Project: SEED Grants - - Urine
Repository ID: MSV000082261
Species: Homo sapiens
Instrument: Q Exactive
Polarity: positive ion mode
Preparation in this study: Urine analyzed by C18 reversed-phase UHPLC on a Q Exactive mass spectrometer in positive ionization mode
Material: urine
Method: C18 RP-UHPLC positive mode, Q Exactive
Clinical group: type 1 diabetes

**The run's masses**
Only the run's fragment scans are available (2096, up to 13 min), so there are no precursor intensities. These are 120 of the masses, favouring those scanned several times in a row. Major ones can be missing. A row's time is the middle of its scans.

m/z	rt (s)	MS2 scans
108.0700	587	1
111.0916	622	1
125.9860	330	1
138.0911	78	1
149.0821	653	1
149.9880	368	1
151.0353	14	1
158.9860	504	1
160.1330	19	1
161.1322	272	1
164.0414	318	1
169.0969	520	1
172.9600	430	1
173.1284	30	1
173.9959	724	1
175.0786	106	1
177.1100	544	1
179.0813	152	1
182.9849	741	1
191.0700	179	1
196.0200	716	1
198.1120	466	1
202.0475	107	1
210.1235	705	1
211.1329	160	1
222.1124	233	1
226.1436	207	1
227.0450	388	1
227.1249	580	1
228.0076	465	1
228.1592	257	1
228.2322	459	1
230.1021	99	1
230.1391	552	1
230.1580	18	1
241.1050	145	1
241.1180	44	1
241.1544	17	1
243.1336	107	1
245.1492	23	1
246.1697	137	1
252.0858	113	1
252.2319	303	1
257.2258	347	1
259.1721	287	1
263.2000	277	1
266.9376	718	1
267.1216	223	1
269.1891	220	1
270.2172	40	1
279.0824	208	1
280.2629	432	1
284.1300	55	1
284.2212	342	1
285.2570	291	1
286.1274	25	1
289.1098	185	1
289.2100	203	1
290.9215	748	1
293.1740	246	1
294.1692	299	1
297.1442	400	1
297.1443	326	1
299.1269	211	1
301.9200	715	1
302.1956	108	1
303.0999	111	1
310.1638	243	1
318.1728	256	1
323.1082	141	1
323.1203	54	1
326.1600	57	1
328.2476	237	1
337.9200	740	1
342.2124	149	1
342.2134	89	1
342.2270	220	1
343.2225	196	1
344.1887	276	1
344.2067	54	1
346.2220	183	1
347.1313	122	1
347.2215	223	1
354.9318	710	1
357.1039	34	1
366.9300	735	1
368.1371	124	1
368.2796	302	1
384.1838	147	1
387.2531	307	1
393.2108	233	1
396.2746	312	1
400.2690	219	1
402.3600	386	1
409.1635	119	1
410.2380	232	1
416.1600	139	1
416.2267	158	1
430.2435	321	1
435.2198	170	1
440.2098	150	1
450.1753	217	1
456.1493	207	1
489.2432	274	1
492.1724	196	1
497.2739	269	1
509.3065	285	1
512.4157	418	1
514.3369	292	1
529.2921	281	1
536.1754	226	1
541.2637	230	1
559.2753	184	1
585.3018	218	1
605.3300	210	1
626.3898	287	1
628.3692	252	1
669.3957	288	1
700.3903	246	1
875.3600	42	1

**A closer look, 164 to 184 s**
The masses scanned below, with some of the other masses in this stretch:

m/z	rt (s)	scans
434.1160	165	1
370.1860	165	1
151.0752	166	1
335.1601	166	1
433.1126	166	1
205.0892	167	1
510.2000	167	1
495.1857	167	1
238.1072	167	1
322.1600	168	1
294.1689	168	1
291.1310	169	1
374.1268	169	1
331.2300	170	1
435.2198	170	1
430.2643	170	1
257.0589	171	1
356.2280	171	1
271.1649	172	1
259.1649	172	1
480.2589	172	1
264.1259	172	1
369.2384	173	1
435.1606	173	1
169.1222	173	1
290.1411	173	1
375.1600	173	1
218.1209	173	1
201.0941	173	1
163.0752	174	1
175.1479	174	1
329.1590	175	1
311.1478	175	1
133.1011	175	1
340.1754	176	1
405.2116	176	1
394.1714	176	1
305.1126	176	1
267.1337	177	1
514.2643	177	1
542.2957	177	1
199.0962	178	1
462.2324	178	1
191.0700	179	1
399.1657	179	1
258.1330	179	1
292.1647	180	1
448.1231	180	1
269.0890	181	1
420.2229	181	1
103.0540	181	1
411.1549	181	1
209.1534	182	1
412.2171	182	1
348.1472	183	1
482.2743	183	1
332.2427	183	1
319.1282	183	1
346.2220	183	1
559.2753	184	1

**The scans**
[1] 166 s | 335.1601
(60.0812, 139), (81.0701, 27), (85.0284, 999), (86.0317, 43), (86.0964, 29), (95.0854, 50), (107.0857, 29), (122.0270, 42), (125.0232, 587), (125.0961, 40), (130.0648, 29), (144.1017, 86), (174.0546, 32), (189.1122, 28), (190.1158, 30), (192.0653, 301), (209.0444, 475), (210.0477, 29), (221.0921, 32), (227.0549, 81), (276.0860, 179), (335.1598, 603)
Precursor loses C3H9N to 276.0860. Fragment formulas: 209.0444 C10H9O5+, 192.0653 C10H10NO3+, 125.0232 C6H5O3+, 85.0284 C4H5O2+. Ion C17H23N2O5+, likely [M+H]+ of C17H22N2O5; structure open.

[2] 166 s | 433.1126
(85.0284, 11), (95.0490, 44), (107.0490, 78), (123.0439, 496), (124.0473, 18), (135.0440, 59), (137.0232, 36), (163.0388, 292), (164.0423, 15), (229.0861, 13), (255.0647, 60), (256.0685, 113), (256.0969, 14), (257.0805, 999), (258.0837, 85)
Peaks explained: 257.0805 C15H13O4+, 163.0388 C9H7O3+, 123.0439 C7H7O2+. Composition C21H21O10+; not identified further.

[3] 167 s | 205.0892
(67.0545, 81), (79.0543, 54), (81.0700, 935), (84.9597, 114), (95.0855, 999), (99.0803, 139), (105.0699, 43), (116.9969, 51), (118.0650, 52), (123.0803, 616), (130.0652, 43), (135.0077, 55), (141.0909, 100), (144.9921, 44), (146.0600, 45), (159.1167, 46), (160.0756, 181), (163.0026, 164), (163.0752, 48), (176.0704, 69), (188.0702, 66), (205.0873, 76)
Assigned ions: 123.0803 C8H11O+, 99.0803 C6H11O+, 95.0855 C7H11+, 81.0700 C6H9+. Ion formula probably C9H17O3S+.

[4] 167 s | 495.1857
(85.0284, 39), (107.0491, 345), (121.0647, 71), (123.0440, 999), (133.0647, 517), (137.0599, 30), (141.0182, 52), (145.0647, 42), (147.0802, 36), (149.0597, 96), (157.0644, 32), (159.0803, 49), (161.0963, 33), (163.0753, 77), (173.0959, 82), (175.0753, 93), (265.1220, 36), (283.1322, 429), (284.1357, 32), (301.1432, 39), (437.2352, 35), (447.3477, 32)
Fragment formulas: 133.0647 C9H9O+, 123.0440 C7H7O2+. Ion C24H31O11+, likely [M+H]+ of C24H30O11; structure open.

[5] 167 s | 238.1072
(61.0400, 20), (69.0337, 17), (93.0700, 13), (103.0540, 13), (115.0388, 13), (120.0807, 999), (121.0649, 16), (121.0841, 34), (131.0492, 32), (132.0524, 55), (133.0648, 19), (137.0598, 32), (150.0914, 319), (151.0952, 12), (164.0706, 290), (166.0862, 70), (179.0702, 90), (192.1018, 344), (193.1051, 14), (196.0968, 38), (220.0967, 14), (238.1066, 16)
Precursor loses CH2O2 to 192.1018. Fragment formulas: 192.1018 C11H14NO2+, 179.0702 C10H11O3+, 166.0862 C9H12NO2+, 164.0706 C9H10NO2+, 150.0914 C9H12NO+, 120.0807 C8H10N+. Ion C12H16NO4+, likely [M+H]+ of C12H15NO4; structure open. Likely class: Carboxylic acids and derivatives.
Possible structures for C12H15NO4 [M+H]+ (probability):
  N-lactoyl-phenylalanine, CC(O)C(=O)NC(Cc1ccccc1)C(=O)O (0.21)
  none of these (0.79)

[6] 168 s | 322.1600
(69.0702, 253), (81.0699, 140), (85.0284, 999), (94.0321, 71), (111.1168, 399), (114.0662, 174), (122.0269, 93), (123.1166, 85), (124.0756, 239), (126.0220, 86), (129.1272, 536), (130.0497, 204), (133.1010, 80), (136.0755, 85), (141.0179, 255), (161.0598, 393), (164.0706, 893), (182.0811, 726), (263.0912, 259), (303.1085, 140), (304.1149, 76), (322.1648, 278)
Fragments with one fitting formula: 129.1272 C8H17O+, 124.0756 C7H10NO+, 111.1168 C8H15+, 85.0284 C4H5O2+, 69.0702 C5H9+. Candidate ion formulas, none certain: C12H24N3O7+ 0.42. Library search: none.

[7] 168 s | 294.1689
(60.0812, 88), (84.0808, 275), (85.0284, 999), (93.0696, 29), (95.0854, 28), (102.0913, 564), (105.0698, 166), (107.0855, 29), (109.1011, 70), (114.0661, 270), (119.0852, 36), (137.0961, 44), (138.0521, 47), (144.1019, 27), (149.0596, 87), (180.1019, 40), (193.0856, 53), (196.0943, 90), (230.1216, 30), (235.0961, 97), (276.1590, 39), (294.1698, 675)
Ion formula probably C16H24NO4+. This scan alone may not settle the call.

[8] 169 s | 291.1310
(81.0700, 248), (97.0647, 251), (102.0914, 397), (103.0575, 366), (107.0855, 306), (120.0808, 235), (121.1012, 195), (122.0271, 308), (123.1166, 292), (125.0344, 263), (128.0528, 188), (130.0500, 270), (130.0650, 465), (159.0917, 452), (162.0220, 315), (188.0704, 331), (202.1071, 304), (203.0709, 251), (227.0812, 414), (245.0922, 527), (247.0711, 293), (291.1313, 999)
Ion C13H20N2NaO4+, likely [M+Na]+ of C13H20N2O4; structure open. Likely class: Carboxylic acids and derivatives. This scan alone may not settle the call.

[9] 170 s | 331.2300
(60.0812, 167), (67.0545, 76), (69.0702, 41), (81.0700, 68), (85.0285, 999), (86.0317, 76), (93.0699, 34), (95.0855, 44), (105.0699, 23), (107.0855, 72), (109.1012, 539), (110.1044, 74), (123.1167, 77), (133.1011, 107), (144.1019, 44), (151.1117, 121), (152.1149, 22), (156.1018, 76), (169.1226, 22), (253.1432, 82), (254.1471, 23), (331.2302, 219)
Tentatively the lipid CAR 10:1;O (C17H31NO5, [M+H]+). What was isolated is the M+1 isotope of that ion.

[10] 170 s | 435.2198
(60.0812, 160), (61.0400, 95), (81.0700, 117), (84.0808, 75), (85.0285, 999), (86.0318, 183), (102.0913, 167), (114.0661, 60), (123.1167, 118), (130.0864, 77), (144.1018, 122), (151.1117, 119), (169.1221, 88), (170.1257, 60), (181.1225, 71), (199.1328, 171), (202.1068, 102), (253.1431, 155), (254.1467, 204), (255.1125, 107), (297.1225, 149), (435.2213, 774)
Ion C18H36NaO10+, likely [M+Na]+ of C18H36O10; structure open. This ion alone may not settle the call.

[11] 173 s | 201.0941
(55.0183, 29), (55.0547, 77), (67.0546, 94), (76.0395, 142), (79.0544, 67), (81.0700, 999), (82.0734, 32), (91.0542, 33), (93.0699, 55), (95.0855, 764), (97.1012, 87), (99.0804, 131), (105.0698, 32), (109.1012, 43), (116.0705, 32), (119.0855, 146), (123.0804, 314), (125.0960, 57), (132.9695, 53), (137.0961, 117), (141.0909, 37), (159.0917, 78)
Peaks explained: 123.0804 C8H11O+, 95.0855 C7H11+, 81.0700 C6H9+. Composition C10H17O2S+; not identified further.

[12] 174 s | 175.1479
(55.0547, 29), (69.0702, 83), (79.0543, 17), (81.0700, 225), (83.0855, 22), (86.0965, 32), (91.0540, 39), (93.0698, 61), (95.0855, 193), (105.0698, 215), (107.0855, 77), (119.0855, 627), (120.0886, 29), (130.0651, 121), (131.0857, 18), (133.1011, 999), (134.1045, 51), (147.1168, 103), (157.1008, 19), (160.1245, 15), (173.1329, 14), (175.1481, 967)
Assigned ions: 147.1168 C11H15+, 133.1011 C10H13+, 119.0855 C9H11+, 105.0698 C8H9+, 95.0855 C7H11+, 81.0700 C6H9+. Composition C13H19+; not identified further.
Possible structures for C13H20O [M+H-H2O]+ (probability):
  2,5,5-trimethyl-1,3,6,7-tetrahydronaphthalen-2-ol, CC1(O)CC=C2C(=CCCC2(C)C)C1 (0.12)
  CC1=CC2=CC(O)CC(C)(C)C2CC1 (in silico) (0.03)
  none of these (0.85)

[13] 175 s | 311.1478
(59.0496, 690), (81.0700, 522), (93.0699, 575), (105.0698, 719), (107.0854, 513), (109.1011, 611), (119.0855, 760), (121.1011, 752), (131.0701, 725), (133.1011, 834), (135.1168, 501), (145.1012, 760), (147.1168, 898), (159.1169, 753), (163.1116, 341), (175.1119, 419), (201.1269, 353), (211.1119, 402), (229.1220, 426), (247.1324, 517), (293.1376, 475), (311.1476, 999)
Peaks explained: 147.1168 C11H15+, 133.1011 C10H13+. The ion is best explained as C16H23O6+.

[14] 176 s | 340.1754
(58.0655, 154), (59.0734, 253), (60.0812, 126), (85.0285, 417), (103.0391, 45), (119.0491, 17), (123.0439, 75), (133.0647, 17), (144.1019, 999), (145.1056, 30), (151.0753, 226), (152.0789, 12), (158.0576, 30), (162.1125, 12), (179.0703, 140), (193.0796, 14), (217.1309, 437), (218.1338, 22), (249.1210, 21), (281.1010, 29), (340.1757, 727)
Assigned product ions: 151.0753 C9H11O2+, 144.1019 C7H14NO2+, 85.0285 C4H5O2+. Ion C17H26NO6+, likely [M+H]+ of C17H25NO6; structure open.
Possible structures for C17H25NO6 [M+H]+ (probability):
  COc1ccc(OC(C)C(=O)OC(CC(=O)[O-])C[N+](C)(C)C)cc1 (in silico) (0.13)
  none of these (0.87)

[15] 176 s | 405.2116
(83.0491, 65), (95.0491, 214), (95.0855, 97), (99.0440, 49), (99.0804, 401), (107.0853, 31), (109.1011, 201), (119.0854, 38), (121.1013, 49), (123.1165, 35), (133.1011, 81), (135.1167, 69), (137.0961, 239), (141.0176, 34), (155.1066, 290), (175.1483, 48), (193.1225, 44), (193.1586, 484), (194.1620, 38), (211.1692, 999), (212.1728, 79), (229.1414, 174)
Ion formula probably C19H33O9+. This ion alone may not settle the call.

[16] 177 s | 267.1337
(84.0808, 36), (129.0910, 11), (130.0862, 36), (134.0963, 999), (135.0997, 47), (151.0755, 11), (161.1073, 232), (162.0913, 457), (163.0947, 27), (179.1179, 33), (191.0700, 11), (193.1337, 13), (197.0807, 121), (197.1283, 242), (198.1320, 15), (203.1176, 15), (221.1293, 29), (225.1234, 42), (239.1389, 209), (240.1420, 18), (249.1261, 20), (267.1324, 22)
Peaks explained: 197.1283 C10H17N2O2+, 162.0913 C10H12NO+, 134.0963 C9H12N+. Ion C13H19N2O4+, likely [M+H]+ of C13H18N2O4; structure open. Likely class: Carboxylic acids and derivatives.
Possible structures for C13H18N2O4 [M+H]+ (probability):
  CC(=O)NC(CCCCn1cccc1C=O)C(=O)O (in silico) (0.19)
  none of these (0.81)

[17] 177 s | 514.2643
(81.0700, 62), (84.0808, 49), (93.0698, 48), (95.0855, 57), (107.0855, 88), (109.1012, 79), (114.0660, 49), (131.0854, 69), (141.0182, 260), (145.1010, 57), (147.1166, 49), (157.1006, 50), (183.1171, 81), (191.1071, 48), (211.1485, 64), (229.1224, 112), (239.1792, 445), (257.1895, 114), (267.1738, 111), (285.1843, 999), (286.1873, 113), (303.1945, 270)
Assigned ions: 303.1945 C19H27O3+, 285.1843 C19H25O2+, 257.1895 C18H25O+, 239.1792 C18H23+, 229.1224 C15H17O2+, 141.0182 C6H5O4+. Ion C25H40NO10+, likely [M+NH4]+ of C25H36O10; structure open.

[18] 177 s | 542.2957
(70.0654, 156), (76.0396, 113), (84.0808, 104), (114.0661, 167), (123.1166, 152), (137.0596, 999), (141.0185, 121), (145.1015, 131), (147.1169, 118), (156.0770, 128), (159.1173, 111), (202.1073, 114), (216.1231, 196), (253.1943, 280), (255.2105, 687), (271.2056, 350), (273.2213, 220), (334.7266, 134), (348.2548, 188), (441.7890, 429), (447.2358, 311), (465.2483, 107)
Fragment formulas: 447.2358 C25H35O7+, 271.2056 C19H27O+, 255.2105 C19H27+, 137.0596 C8H9O2+. Ion formula probably C27H44NO10+.

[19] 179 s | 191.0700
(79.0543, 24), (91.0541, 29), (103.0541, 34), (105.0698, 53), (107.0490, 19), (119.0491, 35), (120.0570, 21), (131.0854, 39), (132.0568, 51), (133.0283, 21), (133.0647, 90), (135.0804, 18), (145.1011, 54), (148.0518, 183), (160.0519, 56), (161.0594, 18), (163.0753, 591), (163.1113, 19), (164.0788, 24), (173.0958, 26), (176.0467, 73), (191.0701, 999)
The precursor loses CO (carbon monoxide) to 163.0753. Putatively 3,4-Dimethoxycinnamic acid (C11H12O4, [M+H-H2O]+): COc1cc(C=CC(=O)O)ccc1OC

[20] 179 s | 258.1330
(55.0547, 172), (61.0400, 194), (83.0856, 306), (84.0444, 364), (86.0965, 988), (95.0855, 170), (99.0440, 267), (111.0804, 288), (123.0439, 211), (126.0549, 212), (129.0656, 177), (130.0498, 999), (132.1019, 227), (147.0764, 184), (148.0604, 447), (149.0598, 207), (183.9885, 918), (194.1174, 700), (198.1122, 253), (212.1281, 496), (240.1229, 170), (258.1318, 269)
Assigned product ions: 212.1281 C11H18NO3+, 194.1174 C11H16NO2+, 130.0498 C5H8NO3+, 86.0965 C5H12N+. Ion C12H20NO5+, likely [M+H]+ of C12H19NO5; structure open.
Possible structures for C12H19NO5 [M+H]+ (probability):
  2-[[(E)-hept-2-enoyl]amino]pentanedioic acid, CCCCC=CC(=O)NC(CCC(=O)O)C(=O)O (0.18)
  CCC(C)C(NC(=O)CC=CCC(=O)O)C(=O)O (in silico) (0.03)
  none of these (0.79)

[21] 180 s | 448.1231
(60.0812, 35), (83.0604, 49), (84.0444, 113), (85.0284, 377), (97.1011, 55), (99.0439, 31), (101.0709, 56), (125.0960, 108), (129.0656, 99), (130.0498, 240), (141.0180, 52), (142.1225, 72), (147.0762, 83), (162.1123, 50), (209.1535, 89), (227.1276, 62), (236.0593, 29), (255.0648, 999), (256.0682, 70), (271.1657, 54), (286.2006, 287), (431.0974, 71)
Composition C21H22NO10+; not identified further.

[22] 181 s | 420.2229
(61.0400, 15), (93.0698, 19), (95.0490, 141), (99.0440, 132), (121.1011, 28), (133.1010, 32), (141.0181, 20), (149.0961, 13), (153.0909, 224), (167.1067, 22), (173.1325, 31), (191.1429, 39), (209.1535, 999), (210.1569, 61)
Ion C19H34NO9+, likely [M+NH4]+ of C19H30O9; structure open. This scan alone may not settle the call.

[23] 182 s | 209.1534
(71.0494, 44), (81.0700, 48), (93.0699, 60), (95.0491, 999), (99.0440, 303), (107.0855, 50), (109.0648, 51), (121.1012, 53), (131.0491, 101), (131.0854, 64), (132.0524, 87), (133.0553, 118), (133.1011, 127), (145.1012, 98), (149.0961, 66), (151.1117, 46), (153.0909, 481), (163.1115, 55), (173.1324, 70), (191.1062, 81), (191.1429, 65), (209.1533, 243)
Precursor loses C4H8 to 153.0909. Assigned ions: 153.0909 C9H13O2+, 95.0491 C6H7O+. Ion C13H21O2+, likely [M+H]+ of C13H20O2; structure open.

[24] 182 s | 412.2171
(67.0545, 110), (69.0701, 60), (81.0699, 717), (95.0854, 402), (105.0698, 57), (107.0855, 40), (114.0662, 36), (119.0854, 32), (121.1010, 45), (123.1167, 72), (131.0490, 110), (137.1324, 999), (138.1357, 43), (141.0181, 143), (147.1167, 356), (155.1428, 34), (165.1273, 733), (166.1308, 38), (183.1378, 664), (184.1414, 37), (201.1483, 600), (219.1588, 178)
Fragment formulas: 183.1378 C11H19O2+, 165.1273 C11H17O+, 137.1324 C10H17+, 81.0699 C6H9+. Ion C17H34NO10+, likely [M+NH4]+ of C17H30O10; structure open.

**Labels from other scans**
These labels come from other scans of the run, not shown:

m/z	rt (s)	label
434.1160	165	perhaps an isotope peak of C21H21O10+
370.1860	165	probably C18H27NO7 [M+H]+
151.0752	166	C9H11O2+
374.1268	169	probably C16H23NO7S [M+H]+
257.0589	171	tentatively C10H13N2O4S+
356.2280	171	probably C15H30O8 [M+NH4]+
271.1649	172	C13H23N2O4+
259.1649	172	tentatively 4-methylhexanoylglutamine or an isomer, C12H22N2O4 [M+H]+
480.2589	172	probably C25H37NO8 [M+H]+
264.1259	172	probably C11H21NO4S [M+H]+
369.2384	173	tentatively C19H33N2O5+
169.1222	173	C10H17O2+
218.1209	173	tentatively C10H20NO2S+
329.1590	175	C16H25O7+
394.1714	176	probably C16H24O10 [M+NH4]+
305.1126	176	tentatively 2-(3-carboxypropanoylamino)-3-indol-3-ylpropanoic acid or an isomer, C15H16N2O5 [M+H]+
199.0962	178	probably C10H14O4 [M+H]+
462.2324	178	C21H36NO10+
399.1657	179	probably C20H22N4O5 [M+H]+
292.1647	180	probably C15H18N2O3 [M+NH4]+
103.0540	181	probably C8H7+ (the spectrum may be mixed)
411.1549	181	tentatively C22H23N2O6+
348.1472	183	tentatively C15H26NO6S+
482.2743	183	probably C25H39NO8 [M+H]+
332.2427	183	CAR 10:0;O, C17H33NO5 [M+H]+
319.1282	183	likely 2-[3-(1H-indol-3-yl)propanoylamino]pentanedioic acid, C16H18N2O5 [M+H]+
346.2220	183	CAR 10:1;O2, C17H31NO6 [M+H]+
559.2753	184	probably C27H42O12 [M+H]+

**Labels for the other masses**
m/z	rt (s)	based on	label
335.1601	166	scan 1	probably C17H22N2O5 [M+H]+
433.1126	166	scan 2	C21H21O10+
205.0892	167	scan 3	tentatively C9H17O3S+
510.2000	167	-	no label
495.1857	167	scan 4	probably C24H30O11 [M+H]+
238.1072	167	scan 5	probably C12H15NO4 [M+H]+
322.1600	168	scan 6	no label
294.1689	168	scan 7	tentatively C16H24NO4+
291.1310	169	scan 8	probably C13H20N2O4 [M+Na]+
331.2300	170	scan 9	perhaps an isotope peak of C17H32NO5+
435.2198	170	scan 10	probably C18H36O10 [M+Na]+
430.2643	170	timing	probably [M+NH4]+ of the molecule that gives 435.2198 (C18H36O10)
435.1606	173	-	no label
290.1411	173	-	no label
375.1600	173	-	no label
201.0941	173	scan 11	C10H17O2S+
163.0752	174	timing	probably [M+H-2H2O]+ of the molecule that gives 199.0962 (C10H14O4)
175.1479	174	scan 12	C13H19+
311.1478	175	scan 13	C16H23O6+
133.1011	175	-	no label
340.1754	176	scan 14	probably C17H25NO6 [M+H]+
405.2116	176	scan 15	tentatively C19H33O9+
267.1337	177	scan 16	probably C13H18N2O4 [M+H]+
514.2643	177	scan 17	probably C25H36O10 [M+NH4]+
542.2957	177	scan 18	tentatively C27H44NO10+
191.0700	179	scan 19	putatively 3,4-Dimethoxycinnamic acid, C11H12O4 [M+H-H2O]+
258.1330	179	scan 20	probably C12H19NO5 [M+H]+
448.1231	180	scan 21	C21H22NO10+
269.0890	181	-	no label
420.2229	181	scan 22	probably C19H30O9 [M+NH4]+
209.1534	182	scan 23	probably C13H20O2 [M+H]+
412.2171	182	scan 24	probably C17H30O10 [M+NH4]+

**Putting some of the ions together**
- At 170 s, 2 masses probably come from one molecule, C18H36O10: 435.2198 [M+Na]+ and 430.2643 [M+NH4]+.
- At 178 s, 2 masses probably come from one molecule, C10H14O4: 199.0962 [M+H]+ and 163.0752 [M+H-2H2O]+.